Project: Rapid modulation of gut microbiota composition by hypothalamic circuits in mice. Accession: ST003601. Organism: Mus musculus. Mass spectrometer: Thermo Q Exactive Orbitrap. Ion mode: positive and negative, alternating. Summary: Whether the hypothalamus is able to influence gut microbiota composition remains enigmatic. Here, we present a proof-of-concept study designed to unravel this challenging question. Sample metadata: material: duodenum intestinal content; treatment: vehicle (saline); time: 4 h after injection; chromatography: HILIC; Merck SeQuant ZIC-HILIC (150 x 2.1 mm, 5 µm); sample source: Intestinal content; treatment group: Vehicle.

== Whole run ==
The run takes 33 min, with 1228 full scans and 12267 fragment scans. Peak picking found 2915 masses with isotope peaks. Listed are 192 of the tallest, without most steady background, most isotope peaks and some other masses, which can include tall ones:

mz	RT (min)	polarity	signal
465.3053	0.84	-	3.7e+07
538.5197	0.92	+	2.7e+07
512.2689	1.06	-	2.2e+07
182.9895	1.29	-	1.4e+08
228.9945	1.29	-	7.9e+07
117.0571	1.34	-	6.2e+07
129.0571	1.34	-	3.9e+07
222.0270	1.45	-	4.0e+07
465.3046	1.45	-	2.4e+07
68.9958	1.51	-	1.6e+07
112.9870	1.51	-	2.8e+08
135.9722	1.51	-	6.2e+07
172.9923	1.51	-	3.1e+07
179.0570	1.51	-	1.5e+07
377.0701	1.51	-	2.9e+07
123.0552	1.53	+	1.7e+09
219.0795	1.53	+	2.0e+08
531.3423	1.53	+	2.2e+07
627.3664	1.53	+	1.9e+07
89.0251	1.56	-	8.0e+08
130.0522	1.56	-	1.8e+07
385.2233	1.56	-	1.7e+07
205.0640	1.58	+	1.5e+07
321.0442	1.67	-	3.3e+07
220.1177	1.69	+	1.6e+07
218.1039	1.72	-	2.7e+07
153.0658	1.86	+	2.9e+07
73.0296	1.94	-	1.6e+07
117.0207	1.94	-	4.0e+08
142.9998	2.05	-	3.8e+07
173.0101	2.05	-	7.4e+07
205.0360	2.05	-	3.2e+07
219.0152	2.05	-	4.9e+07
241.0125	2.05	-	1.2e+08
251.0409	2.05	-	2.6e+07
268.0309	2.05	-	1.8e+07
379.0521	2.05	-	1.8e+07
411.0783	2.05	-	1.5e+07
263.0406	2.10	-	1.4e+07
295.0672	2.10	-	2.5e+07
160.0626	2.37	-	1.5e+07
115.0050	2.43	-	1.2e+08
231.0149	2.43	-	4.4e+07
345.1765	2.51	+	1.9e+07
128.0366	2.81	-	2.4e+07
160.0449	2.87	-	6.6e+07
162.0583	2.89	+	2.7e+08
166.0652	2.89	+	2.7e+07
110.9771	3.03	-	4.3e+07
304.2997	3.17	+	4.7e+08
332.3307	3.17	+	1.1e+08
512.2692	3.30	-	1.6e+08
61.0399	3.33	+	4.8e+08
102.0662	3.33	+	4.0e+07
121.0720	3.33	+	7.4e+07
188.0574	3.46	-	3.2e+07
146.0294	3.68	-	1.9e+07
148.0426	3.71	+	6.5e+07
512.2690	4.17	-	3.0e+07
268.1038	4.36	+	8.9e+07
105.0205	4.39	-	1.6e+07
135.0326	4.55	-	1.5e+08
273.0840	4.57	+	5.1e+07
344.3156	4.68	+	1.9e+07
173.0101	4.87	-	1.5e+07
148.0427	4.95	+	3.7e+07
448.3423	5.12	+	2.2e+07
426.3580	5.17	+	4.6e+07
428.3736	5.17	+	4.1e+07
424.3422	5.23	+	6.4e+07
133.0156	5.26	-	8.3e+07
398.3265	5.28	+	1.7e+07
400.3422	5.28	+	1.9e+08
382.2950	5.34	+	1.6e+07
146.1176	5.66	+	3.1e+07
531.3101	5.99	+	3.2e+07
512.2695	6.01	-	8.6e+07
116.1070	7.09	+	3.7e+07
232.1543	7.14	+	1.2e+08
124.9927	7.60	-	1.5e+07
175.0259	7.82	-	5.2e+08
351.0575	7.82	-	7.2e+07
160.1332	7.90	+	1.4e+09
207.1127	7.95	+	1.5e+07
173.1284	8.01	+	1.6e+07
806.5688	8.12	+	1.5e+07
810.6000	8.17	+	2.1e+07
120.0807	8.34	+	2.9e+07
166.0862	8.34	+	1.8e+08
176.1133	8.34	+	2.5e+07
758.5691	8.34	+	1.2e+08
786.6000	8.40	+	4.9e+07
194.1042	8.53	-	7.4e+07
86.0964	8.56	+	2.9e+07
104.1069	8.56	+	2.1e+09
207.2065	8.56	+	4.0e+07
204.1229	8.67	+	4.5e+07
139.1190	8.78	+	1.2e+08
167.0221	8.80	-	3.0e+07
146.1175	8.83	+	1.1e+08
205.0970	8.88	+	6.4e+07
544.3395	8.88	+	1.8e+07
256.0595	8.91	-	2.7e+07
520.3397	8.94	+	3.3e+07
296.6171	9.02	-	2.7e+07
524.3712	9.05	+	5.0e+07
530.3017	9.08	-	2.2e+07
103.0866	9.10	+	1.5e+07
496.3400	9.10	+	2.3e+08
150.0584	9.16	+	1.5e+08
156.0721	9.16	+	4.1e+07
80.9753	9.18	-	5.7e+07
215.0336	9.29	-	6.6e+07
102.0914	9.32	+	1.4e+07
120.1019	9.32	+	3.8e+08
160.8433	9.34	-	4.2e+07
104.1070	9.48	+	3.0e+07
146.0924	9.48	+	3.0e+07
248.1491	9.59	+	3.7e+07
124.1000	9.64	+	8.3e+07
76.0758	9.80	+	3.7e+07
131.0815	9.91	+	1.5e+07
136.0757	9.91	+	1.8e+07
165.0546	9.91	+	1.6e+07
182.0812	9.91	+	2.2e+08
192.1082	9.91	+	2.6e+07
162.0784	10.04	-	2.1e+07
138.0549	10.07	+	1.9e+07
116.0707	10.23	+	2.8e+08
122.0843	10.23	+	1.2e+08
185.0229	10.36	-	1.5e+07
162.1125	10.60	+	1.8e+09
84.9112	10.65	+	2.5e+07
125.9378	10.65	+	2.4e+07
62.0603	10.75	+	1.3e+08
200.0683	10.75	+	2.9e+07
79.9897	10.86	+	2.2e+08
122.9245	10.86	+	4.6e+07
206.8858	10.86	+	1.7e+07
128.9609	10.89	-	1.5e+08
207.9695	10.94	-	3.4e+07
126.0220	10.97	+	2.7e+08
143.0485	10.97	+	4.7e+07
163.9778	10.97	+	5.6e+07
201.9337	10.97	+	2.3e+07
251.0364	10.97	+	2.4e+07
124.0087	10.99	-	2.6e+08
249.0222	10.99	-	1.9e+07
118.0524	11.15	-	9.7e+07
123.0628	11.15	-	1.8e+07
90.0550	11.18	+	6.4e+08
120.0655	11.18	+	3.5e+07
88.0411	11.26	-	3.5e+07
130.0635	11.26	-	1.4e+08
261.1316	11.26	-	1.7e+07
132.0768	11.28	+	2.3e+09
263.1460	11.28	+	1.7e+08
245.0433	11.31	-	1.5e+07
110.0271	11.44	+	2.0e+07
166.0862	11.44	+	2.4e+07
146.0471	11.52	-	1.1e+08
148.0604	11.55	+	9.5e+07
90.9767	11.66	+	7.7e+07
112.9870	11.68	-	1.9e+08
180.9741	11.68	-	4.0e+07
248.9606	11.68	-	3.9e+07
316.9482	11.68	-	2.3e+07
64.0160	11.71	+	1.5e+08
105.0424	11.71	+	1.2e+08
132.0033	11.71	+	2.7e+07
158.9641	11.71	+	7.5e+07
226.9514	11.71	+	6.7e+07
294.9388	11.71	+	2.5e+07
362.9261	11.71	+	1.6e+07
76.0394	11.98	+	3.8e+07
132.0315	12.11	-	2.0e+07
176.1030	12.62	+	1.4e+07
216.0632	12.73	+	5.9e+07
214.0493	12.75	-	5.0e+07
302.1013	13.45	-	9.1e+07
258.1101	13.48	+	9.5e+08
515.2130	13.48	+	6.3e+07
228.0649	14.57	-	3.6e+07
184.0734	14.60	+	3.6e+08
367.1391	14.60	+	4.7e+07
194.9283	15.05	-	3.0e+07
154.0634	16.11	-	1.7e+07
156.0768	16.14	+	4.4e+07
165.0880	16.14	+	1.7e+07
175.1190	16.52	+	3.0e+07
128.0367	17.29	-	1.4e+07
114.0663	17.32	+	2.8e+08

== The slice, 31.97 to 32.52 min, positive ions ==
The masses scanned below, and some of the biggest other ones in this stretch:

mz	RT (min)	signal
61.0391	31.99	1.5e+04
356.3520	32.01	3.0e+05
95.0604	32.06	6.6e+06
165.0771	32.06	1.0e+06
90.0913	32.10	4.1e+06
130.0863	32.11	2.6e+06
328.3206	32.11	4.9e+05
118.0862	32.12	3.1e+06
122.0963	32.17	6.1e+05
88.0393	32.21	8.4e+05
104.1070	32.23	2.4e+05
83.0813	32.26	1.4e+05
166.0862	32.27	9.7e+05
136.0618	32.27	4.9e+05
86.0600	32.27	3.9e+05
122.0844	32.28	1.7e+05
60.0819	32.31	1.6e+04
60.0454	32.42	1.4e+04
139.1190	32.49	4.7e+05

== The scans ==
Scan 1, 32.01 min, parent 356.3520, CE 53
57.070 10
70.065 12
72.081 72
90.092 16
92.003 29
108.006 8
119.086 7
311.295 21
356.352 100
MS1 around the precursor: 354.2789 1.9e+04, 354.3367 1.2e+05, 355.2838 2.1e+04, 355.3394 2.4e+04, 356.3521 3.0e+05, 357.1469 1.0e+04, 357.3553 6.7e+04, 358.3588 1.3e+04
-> Likely formula C22H45NO2 ([M+H]+, ion C22H46NO2+).
Structure candidates for C22H45NO2 [M+H]+, most likely first: 2-(dimethylamino)ethyl octadecanoate, CCCCCCCCCCCCCCCCCC(=O)OCCN(C)C: 28%; 1-(dimethylamino)ethyl octadecanoate, CCCCCCCCCCCCCCCCCC(=O)OC(C)N(C)C: 4%; other: 68%
Fragment ions: 57.070 = C4H9+; 70.065 = C4H8N+; 72.081 = C4H10N+; 90.092 = C4H12NO+; 119.086 = C9H11+; 311.295 = C20H39O2+ (C2H7N lost); 356.352 = C22H46NO2+ precursor

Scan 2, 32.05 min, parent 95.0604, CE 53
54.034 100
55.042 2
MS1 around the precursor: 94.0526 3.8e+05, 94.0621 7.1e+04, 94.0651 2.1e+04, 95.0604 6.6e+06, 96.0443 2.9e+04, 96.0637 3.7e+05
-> Ion formula C5H7N2+; adduct and structure open.
Fragment ions: 54.034 = C3H4N+ (C2H3N lost)

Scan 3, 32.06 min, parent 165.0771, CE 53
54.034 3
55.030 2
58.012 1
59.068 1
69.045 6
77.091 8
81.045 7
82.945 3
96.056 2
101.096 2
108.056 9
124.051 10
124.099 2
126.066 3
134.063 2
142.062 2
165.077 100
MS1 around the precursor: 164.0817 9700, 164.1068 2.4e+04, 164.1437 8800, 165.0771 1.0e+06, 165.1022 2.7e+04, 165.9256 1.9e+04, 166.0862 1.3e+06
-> Ion formula C7H9N4O+; adduct and structure open. Likely class: Imidazopyrimidines.
Fragment ions: 54.034 = C3H4N+ (C4H5N3O lost); 55.030 = C2H3N2+ (C5H6N2O lost); 69.045 = C3H5N2+ (C4H4N2O lost); 81.045 = C4H5N2+ (C3H4N2O lost); 96.056 = C4H6N3+ (C3H3NO lost); 108.056 = C5H6N3+ (C2H3NO lost); 124.051 = C5H6N3O+ (C2H3N lost); 126.066 = C5H8N3O+ (C2HN lost); 165.077 = C7H9N4O+ precursor

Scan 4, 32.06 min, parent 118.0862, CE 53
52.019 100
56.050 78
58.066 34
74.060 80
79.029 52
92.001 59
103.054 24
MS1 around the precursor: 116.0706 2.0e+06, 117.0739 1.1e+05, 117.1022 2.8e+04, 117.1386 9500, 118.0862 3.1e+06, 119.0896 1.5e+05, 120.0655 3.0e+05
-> Ion formula C5H12NO2+; adduct and structure open.
Fragment ions: 52.019 = C3H2N+; 56.050 = C3H6N+ (C2H6O2 lost); 58.066 = C3H8N+ (C2H4O2 lost); 74.060 = C3H8NO+ (C2H4O lost)

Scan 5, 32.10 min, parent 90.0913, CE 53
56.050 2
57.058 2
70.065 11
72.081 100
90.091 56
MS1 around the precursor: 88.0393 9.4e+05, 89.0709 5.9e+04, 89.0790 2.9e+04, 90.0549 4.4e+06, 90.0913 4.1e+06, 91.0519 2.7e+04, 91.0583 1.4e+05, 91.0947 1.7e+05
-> Ion formula C4H12NO+; adduct and structure open. Likely class: Organonitrogen compounds. May be an in-source fragment.
Fragment ions: 72.081 = C4H10N+ (H2O lost); 90.091 = C4H12NO+ precursor

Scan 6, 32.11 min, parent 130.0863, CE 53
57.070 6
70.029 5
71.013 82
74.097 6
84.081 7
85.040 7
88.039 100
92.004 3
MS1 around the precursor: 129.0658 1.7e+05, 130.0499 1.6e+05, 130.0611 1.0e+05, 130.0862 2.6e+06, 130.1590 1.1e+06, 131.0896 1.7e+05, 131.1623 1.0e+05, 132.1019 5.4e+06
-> Likely formula C6H11NO2 ([M+H]+, ion C6H12NO2+).
Structure candidates for C6H11NO2 [M+H]+, most likely first: CC(C)NC(=O)C=CO (in silico): 9%; 3-propoxyprop-2-enamide, CCCOC=CC(N)=O: 3%; 3-hydroxy-N-propylprop-2-enamide, CCCNC(=O)C=CO: 3%; other: 85%
Fragment ions: 57.070 = C4H9+ (C2H3NO2 lost); 70.029 = C3H4NO+ (C3H8O lost); 71.013 = C3H3O2+ (C3H9N lost); 74.097 = C4H12N+ (C2O2 lost); 84.081 = C5H10N+ (CH2O2 lost); 88.039 = C3H6NO2+ (C3H6 lost)

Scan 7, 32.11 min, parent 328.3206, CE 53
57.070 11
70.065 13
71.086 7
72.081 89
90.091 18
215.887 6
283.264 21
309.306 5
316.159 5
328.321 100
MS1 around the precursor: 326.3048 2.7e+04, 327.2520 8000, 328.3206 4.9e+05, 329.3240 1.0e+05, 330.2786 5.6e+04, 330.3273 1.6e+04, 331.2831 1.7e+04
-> Likely formula C20H41NO2 ([M+H]+, ion C20H42NO2+).
Structure candidates for C20H41NO2 [M+H]+, most likely first: 2-(dimethylamino)ethyl hexadecanoate, CCCCCCCCCCCCCCCC(=O)OCCN(C)C: 16%; 1-(dimethylamino)ethyl hexadecanoate, CCCCCCCCCCCCCCCC(=O)OC(C)N(C)C: 9%; other: 75%
Fragment ions: 57.070 = C4H9+; 70.065 = C4H8N+; 71.086 = C5H11+; 72.081 = C4H10N+; 90.091 = C4H12NO+; 283.264 = C18H35O2+ (C2H7N lost); 328.321 = C20H42NO2+ precursor

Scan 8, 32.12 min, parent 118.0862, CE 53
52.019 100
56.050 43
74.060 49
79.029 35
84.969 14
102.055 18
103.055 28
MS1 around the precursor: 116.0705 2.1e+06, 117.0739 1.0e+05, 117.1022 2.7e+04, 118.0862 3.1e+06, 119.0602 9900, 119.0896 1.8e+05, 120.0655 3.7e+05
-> Ion formula C5H12NO2+; adduct and structure open.
Fragment ions: 52.019 = C3H2N+; 56.050 = C3H6N+ (C2H6O2 lost); 74.060 = C3H8NO+ (C2H4O lost); 102.055 = C4H8NO2+ (CH4 lost)

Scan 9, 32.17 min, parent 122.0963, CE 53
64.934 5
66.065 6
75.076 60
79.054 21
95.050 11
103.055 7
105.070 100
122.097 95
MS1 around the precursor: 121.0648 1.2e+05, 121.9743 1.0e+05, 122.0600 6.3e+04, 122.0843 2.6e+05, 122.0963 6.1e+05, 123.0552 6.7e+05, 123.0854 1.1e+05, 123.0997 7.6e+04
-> Ion formula C8H12N+; adduct and structure open.
Fragment ions: 79.054 = C6H7+ (C2H5N lost); 105.070 = C8H9+ (NH3 lost); 122.097 = C8H12N+ precursor

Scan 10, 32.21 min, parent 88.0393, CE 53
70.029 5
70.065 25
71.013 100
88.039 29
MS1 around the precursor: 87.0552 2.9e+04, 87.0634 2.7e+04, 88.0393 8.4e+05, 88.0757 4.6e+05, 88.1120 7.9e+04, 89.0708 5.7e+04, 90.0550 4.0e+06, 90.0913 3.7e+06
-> Ion formula C3H6NO2+; adduct and structure open.
Fragment ions: 70.029 = C3H4NO+ (H2O lost); 71.013 = C3H3O2+ (NH3 lost); 88.039 = C3H6NO2+ precursor

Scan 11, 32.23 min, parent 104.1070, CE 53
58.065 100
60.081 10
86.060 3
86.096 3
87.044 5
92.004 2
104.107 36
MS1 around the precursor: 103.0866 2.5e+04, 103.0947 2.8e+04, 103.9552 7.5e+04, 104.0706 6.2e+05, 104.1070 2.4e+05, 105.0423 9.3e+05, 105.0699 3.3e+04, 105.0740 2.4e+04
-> Ion formula C5H14NO+; adduct and structure open. Likely class: Organonitrogen compounds.
Fragment ions: 58.065 = C3H8N+ (C2H6O lost); 60.081 = C3H10N+ (C2H4O lost); 104.107 = C5H14NO+ precursor

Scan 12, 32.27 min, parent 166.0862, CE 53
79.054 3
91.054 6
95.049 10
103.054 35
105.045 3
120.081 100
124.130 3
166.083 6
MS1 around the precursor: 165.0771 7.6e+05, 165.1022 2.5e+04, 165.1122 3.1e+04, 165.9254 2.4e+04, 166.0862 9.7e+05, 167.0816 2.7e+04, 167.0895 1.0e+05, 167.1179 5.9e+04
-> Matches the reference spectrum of Phenylalanine. Formula C9H11NO2, ion [M+H]+, structure NC(Cc1ccccc1)C(=O)O. (Organic acids and derivatives > Carboxylic acids and derivatives).
Fragment ions: 79.054 = C6H7+ (C3H5NO2 lost); 91.054 = C7H7+ benzyl/tropylium; 95.049 = C6H7O+ (C3H5NO lost); 103.054 = C8H7+ (CH5NO2 lost); 120.081 = C8H10N+ phenylalanine immonium

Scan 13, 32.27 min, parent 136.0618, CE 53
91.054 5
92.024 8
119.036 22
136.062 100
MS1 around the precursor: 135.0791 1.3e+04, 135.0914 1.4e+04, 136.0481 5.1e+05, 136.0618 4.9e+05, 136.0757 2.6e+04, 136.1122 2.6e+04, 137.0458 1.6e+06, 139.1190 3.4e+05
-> Ion formula C5H6N5+; adduct and structure open.
Fragment ions: 92.024 = C4H2N3+ (CH4N2 lost); 119.036 = C5H3N4+ (NH3 lost); 136.062 = C5H6N5+ precursor

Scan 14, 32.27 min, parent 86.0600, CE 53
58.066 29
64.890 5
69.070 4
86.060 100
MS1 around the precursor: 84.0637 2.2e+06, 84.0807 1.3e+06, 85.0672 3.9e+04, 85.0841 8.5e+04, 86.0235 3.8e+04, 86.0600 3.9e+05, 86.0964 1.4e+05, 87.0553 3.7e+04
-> Ion formula C4H8NO+; adduct and structure open.
Structure candidates for C4H7NO [M+H]+, most likely first: 1,3-dimethylaziridin-2-one, CC1C(=O)N1C: 24%; 3-ethylaziridin-2-one, CCC1NC1=O: 5%; other: 71%
Fragment ions: 58.066 = C3H8N+ (CO lost); 86.060 = C4H8NO+ precursor

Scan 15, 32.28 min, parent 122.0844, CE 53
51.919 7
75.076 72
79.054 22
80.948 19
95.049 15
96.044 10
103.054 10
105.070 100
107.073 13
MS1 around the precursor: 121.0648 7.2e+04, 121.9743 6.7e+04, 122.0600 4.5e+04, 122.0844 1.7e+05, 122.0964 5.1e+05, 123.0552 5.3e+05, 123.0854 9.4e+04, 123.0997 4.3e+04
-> Fragments with one fitting formula: 79.054 C6H7+. The spectrum may be mixed.

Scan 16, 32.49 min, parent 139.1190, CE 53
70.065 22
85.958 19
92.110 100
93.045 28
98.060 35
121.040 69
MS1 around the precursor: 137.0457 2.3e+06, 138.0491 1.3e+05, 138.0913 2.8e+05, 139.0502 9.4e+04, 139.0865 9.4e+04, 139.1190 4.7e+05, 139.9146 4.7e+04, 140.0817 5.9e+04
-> No confident match or formula.

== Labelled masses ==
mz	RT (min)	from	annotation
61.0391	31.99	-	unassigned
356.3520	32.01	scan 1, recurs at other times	probably C22H45NO2 [M+H]+ (perhaps background, or a peak's tail)
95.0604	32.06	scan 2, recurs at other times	C5H7N2+ (perhaps background, or a peak's tail)
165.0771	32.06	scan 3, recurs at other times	C7H9N4O+ (perhaps background, or a peak's tail)
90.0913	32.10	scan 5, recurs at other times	C4H12NO+ (perhaps background, or a peak's tail)
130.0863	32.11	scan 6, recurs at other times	probably C6H11NO2 [M+H]+ (perhaps background, or a peak's tail)
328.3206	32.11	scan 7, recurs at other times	probably C20H41NO2 [M+H]+ (perhaps background, or a peak's tail)
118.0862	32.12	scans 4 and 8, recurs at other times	C5H12NO2+ (perhaps background, or a peak's tail)
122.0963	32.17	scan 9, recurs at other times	C8H12N+ (perhaps background, or a peak's tail)
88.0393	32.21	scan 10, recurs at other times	C3H6NO2+ (perhaps background, or a peak's tail)
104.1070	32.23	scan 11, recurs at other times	C5H14NO+ (perhaps background, or a peak's tail)
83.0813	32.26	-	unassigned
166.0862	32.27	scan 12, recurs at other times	putatively Phenylalanine, C9H11NO2 [M+H]+ (perhaps background, or a peak's tail)
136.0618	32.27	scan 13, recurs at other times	C5H6N5+ (perhaps background, or a peak's tail)
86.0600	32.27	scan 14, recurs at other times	C4H8NO+ (perhaps background, or a peak's tail)
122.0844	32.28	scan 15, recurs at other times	unassigned (perhaps background, or a peak's tail)
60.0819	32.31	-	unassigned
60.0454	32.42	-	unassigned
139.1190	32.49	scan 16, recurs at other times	unassigned (perhaps background, or a peak's tail)